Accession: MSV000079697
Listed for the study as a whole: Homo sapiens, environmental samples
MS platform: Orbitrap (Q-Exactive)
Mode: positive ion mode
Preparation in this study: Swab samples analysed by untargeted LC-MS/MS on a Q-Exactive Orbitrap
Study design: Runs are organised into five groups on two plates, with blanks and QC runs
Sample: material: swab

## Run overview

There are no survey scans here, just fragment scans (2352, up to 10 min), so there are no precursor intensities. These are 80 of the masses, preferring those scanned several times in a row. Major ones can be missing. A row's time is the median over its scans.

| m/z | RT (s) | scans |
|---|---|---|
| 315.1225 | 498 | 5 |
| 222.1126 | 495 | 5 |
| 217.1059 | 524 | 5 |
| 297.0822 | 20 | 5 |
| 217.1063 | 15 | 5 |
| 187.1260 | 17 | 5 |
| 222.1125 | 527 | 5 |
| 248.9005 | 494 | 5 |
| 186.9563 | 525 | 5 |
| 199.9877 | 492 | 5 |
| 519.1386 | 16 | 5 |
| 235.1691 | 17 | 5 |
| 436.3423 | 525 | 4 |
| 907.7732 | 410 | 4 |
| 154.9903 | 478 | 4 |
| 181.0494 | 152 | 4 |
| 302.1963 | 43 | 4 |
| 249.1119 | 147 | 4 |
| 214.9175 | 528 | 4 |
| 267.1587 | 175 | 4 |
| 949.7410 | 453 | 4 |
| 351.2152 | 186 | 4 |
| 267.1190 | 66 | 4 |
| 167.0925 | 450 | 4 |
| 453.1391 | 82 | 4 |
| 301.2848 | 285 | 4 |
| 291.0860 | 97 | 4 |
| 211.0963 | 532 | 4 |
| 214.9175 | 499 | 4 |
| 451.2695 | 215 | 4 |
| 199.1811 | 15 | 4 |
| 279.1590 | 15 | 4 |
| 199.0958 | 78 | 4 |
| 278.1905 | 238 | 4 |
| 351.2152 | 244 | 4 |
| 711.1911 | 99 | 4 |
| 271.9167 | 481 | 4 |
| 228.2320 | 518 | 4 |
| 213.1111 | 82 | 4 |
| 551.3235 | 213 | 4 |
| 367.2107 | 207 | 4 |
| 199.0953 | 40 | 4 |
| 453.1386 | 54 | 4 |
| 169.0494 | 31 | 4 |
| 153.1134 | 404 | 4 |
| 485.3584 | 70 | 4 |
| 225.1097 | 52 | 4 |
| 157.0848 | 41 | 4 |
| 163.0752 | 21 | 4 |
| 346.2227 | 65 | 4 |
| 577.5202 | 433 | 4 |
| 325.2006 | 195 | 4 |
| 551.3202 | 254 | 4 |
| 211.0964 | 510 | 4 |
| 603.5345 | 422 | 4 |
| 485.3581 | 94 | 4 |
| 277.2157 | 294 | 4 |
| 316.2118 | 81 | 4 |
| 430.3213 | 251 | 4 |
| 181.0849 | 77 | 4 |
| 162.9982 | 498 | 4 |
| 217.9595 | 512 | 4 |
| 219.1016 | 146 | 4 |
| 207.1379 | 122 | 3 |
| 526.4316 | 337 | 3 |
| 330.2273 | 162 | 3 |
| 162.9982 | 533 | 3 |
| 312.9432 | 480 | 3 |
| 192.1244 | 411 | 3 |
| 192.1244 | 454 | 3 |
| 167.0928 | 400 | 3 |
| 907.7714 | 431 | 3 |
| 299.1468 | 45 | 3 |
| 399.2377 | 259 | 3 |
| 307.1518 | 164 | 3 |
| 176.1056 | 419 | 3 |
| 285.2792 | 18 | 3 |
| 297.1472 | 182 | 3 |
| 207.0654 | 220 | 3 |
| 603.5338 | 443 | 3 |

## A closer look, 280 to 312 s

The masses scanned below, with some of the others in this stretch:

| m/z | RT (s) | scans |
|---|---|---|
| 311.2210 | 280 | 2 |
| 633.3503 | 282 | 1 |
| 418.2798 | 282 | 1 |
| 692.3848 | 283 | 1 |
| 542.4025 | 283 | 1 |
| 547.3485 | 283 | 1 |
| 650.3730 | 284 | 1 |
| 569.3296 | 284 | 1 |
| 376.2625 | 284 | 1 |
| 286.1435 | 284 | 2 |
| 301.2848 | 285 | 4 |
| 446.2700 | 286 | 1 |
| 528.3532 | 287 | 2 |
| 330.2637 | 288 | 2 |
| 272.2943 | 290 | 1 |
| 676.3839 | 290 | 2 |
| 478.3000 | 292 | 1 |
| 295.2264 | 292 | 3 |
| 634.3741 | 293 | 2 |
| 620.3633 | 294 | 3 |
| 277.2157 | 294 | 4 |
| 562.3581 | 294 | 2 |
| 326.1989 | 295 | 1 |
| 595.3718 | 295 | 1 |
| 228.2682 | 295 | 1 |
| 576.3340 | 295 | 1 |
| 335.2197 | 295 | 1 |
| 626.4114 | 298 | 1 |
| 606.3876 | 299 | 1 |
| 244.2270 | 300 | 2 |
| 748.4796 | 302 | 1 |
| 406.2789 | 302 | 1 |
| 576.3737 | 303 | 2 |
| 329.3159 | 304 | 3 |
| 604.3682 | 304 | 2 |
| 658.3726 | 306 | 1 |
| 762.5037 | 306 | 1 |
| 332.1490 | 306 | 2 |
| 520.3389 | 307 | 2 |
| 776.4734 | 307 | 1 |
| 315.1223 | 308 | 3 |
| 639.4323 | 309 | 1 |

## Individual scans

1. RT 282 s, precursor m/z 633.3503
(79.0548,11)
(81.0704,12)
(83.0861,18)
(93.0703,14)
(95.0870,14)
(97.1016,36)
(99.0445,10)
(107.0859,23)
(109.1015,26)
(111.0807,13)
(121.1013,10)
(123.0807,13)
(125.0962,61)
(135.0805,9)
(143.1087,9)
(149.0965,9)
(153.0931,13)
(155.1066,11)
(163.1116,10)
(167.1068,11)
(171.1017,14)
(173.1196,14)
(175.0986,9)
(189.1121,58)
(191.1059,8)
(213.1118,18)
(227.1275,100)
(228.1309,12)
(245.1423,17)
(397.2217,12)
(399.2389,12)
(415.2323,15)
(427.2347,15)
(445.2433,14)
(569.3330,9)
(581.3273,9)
Fragments with one fitting formula: 171.1017 C9H15O3+, 109.1015 C8H13+, 107.0859 C8H11+, 97.1016 C7H13+, 83.0861 C6H11+. No confident formula. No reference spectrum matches.

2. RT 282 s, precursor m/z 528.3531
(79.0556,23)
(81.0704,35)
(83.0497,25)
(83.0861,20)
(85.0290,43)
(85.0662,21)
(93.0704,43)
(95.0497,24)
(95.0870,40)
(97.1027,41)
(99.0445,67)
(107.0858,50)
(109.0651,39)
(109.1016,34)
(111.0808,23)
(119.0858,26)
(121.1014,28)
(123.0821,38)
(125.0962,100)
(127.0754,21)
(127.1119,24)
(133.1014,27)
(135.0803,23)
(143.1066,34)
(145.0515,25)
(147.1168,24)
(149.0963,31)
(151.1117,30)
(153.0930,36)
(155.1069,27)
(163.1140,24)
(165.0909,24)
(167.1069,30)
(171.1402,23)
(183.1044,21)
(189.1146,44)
Fragments: 107.0858 C8H11+, 99.0445 C5H7O2+, 93.0704 C7H9+. Best ion formula, uncertain: C28H50NO8+. Confidence 0.81.

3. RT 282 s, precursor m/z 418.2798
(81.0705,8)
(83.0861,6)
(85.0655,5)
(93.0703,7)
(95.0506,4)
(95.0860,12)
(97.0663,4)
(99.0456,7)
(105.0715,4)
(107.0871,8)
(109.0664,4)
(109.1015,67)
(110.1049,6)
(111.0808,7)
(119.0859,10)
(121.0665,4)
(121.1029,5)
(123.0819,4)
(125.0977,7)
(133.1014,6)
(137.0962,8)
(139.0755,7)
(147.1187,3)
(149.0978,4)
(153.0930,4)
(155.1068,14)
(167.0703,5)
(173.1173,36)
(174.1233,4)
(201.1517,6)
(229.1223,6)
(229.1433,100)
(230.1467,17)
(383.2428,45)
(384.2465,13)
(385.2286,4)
Neutral losses: H2O + NH3 to 383.2428. Fragment formulas: 383.2428 C21H35O6+, 229.1433 C12H21O4+, 173.1173 C9H17O3+, 109.1015 C8H13+. Best ion formula, uncertain: C21H40NO7+.

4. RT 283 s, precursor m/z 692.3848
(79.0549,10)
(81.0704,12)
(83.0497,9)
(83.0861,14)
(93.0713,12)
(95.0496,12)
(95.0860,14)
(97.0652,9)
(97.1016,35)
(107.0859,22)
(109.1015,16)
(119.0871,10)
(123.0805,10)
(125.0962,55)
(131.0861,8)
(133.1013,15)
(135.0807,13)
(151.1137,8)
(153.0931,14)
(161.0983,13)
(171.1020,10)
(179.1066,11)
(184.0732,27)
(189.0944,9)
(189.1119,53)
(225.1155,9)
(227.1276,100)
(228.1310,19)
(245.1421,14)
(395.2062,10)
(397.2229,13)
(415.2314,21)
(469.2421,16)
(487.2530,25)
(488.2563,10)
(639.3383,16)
C33H58NO14+; most likely C33H54O14 as [M+NH4]+. No structure assigned. This scan alone may not settle the call. Confidence 0.77.

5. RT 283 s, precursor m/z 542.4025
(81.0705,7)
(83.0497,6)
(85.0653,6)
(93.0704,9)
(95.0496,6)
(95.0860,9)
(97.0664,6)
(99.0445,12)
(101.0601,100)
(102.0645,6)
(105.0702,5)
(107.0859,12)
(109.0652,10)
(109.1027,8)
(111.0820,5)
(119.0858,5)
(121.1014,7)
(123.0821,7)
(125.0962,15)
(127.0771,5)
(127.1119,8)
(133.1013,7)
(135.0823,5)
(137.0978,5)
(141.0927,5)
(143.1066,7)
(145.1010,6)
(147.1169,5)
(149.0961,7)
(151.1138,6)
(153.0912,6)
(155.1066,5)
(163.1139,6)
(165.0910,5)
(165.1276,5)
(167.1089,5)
Formula candidates: C34H56NO2S+ 0.67; C30H56NO7+ 0.17. If C34H56NO2S+: assigned ions: 107.0859 C8H11+, 101.0601 C5H9O2+, 99.0445 C5H7O2+. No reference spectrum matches.

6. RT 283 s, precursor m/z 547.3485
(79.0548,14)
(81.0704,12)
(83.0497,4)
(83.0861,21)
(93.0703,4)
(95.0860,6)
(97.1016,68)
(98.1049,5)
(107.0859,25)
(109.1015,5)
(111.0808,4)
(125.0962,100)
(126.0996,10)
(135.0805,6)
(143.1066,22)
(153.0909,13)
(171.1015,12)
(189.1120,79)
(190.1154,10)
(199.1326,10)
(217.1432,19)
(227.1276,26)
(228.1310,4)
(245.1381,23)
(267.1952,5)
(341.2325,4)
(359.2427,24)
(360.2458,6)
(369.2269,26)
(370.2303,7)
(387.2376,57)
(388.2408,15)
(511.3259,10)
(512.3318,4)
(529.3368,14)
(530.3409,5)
C28H51O10+; most likely C28H50O10 as [M+H]+. No structure assigned. Confidence 0.85.

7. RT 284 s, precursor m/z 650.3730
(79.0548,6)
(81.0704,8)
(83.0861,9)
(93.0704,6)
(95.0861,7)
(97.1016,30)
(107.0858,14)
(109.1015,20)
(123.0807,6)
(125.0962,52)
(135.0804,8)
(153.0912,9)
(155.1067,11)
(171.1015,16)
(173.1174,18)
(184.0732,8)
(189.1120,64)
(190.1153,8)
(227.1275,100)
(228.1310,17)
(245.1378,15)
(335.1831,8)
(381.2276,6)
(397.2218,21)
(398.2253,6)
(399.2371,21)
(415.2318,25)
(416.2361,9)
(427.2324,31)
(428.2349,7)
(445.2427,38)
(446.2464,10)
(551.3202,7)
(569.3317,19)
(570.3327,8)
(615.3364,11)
Neutral losses: H2O + NH3 to 615.3364. Assigned ions: 445.2427 C22H37O9+, 427.2324 C22H35O8+, 415.2318 C21H35O8+, 227.1275 C12H19O4+, 189.1120 C9H17O4+, 97.1016 C7H13+. Best ion formula, uncertain: C31H56NO13+.

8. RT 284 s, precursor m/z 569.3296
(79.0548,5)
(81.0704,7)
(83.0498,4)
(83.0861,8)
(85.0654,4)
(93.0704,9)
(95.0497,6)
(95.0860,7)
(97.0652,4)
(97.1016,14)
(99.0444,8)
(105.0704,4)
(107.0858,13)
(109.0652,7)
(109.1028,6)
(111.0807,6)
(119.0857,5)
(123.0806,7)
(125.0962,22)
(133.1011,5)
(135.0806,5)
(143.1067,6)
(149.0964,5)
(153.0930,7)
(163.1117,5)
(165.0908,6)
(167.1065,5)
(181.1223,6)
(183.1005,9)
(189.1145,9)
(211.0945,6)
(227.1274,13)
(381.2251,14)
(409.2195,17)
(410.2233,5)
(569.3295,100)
Appears at about the same time as scan 6, and the two masses fit one molecule, C28H50O10, as [M+H]+ there and [M+Na]+ here. The ion is then C28H50NaO10+.

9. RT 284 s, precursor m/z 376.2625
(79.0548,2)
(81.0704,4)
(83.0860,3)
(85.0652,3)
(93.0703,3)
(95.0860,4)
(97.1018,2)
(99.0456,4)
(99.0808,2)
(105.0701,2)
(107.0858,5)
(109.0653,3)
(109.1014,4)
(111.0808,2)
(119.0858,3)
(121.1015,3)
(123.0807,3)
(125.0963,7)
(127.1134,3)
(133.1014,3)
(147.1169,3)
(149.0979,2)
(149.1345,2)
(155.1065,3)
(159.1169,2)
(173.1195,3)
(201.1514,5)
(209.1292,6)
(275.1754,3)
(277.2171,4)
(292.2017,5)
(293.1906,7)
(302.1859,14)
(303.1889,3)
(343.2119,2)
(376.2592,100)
Fragments with one fitting formula: 109.1014 C8H13+, 107.0858 C8H11+, 95.0860 C7H11+, 93.0703 C7H9+, 81.0704 C6H9+. No confident formula. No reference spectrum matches.

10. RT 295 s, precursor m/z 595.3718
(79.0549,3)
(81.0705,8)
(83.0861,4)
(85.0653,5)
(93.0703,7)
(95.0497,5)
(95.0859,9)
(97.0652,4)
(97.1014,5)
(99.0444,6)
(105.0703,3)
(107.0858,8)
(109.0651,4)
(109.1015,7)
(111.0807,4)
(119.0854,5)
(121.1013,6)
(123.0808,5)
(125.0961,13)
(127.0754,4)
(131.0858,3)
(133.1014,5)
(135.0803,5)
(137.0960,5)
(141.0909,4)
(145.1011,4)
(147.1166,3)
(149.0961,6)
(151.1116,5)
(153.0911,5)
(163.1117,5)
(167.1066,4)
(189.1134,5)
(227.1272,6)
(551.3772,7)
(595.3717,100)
Fragments with one fitting formula: 109.1015 C8H13+, 107.0858 C8H11+, 95.0859 C7H11+, 93.0703 C7H9+, 81.0705 C6H9+. No confident formula. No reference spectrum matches.

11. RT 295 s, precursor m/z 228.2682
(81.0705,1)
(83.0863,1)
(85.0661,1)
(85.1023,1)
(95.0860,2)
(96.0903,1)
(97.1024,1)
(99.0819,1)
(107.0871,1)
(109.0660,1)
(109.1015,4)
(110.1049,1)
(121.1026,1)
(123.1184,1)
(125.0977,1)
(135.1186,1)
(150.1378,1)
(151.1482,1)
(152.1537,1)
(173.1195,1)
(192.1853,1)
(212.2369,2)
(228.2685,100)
Fragment formulas: 212.2369 C14H30N+, 85.1023 C6H13+, 83.0863 C6H11+. Best ion formula, uncertain: C15H34N+.

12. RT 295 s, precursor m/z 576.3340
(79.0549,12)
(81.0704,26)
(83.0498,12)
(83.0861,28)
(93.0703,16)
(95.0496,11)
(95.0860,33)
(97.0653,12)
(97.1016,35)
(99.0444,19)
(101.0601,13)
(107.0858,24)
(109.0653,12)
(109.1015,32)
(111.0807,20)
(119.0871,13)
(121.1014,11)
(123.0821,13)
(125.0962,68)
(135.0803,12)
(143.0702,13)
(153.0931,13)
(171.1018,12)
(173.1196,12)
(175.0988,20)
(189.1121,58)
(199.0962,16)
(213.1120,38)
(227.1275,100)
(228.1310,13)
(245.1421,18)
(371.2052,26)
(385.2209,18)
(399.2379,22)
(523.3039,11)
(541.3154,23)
Fragments with one fitting formula: 109.1015 C8H13+, 97.1016 C7H13+, 95.0860 C7H11+, 83.0861 C6H11+, 81.0704 C6H9+. Formula candidates: C32H50NO6S+ 0.18. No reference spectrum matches.

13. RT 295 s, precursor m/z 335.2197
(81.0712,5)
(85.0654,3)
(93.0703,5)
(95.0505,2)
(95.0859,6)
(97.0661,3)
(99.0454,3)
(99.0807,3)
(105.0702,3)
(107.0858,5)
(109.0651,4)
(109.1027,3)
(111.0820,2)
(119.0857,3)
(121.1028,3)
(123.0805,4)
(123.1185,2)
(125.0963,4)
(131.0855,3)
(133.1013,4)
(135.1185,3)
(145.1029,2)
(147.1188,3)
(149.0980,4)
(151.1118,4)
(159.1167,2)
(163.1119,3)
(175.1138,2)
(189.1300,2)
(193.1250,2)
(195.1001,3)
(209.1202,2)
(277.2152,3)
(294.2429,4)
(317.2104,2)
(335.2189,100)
Neutral losses: H2O to 317.2104. C18H32NaO4+; most likely C18H32O4 as [M+Na]+. No structure assigned. This scan alone may not settle the call. Confidence 0.74.

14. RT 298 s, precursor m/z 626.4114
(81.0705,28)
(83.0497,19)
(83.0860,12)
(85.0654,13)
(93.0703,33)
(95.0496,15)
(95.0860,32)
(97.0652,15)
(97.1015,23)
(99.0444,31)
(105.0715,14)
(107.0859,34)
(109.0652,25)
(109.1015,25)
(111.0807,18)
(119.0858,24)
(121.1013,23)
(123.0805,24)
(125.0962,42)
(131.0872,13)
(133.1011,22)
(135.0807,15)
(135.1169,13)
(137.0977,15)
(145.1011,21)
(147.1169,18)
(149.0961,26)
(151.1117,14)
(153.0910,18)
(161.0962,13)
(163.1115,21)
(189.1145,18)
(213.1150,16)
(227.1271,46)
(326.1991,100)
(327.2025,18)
Fragments with one fitting formula: 107.0859 C8H11+, 99.0444 C5H7O2+, 95.0860 C7H11+, 93.0703 C7H9+, 81.0705 C6H9+. No confident formula. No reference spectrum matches.

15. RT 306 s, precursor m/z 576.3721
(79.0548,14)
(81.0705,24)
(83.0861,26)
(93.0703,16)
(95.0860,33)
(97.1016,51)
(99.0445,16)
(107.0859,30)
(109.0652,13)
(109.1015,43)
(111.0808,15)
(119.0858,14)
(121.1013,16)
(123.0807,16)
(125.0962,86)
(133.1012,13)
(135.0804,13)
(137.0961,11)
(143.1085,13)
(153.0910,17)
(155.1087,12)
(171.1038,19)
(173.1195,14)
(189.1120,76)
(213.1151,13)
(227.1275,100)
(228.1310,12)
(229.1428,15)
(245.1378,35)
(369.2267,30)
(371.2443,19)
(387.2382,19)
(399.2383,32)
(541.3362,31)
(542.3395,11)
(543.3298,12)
Neutral losses: H2O + NH3 to 541.3362. Assigned product ions: 227.1275 C12H19O4+, 189.1120 C9H17O4+. Best ion formula, uncertain: C29H54NO10+.

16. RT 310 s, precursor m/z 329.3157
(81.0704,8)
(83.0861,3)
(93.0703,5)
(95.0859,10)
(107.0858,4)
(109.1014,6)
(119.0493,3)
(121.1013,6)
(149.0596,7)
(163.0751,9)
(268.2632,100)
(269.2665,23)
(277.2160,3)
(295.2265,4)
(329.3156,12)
Assigned ions: 268.2632 C17H34NO+, 95.0859 C7H11+, 81.0704 C6H9+. [M+H]+ of C19H40N2O2; a weak lead is N,N-dimethyl-3-(tetradecanoylamino)propan-1-amine oxide, CCCCCCCCCCCCCC(=O)NCCC[N+](C)(C)[O-] or something close to it. Confidence 0.68. Likely class: Fatty Acyls.

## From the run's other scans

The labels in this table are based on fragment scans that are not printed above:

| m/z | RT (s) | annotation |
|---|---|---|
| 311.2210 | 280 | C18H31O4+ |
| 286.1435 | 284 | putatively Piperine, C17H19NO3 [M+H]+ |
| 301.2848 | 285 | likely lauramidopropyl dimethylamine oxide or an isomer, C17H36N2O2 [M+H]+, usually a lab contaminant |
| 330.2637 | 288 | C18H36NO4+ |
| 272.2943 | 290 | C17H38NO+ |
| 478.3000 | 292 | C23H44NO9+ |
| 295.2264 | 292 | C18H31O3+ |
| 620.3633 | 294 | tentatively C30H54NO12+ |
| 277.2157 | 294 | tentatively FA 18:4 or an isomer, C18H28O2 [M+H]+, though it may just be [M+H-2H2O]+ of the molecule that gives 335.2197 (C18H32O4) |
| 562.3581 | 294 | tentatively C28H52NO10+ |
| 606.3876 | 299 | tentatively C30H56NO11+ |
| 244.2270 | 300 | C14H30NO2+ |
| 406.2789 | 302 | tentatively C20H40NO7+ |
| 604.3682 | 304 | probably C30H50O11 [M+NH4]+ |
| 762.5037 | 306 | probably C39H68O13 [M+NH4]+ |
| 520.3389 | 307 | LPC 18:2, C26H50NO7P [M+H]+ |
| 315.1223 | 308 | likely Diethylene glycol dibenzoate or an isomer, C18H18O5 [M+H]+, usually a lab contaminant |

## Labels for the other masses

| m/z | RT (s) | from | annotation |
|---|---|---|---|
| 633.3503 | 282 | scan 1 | no label |
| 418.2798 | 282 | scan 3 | tentatively C21H40NO7+ |
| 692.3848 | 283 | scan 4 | probably C33H54O14 [M+NH4]+ |
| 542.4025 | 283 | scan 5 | no label |
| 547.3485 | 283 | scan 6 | probably C28H50O10 [M+H]+ |
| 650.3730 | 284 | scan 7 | tentatively C31H56NO13+ |
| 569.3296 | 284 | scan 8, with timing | probably [M+Na]+ of the molecule that gives 547.3485 (C28H50O10) |
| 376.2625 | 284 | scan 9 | no label |
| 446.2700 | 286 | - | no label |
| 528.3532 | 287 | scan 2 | tentatively C28H50NO8+ |
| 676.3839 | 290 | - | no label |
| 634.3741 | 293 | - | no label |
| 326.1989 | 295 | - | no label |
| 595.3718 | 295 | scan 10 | no label |
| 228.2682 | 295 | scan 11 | tentatively C15H34N+ |
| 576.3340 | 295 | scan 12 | no label |
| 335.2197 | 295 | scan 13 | probably C18H32O4 [M+Na]+ |
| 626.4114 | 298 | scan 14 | no label |
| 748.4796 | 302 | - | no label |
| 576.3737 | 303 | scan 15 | tentatively C29H54NO10+ |
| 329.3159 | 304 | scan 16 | tentatively N,N-dimethyl-3-(tetradecanoylamino)propan-1-amine oxide or an isomer, C19H40N2O2 [M+H]+, usually a lab contaminant |
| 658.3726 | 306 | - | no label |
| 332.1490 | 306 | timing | probably [M+NH4]+ of the molecule that gives 315.1223 (likely Diethylene glycol dibenzoate or an isomer), usually a lab contaminant |
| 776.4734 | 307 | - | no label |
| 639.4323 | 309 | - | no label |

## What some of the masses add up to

- At 283 s, 2 masses probably come from one molecule, C28H50O10: 547.3485 [M+H]+ and 569.3296 [M+Na]+.
- At 308 s, 2 masses probably come from one molecule, likely Diethylene glycol dibenzoate or an isomer (C18H18O5), usually a lab contaminant: 315.1223 [M+H]+ and 332.1490 [M+NH4]+.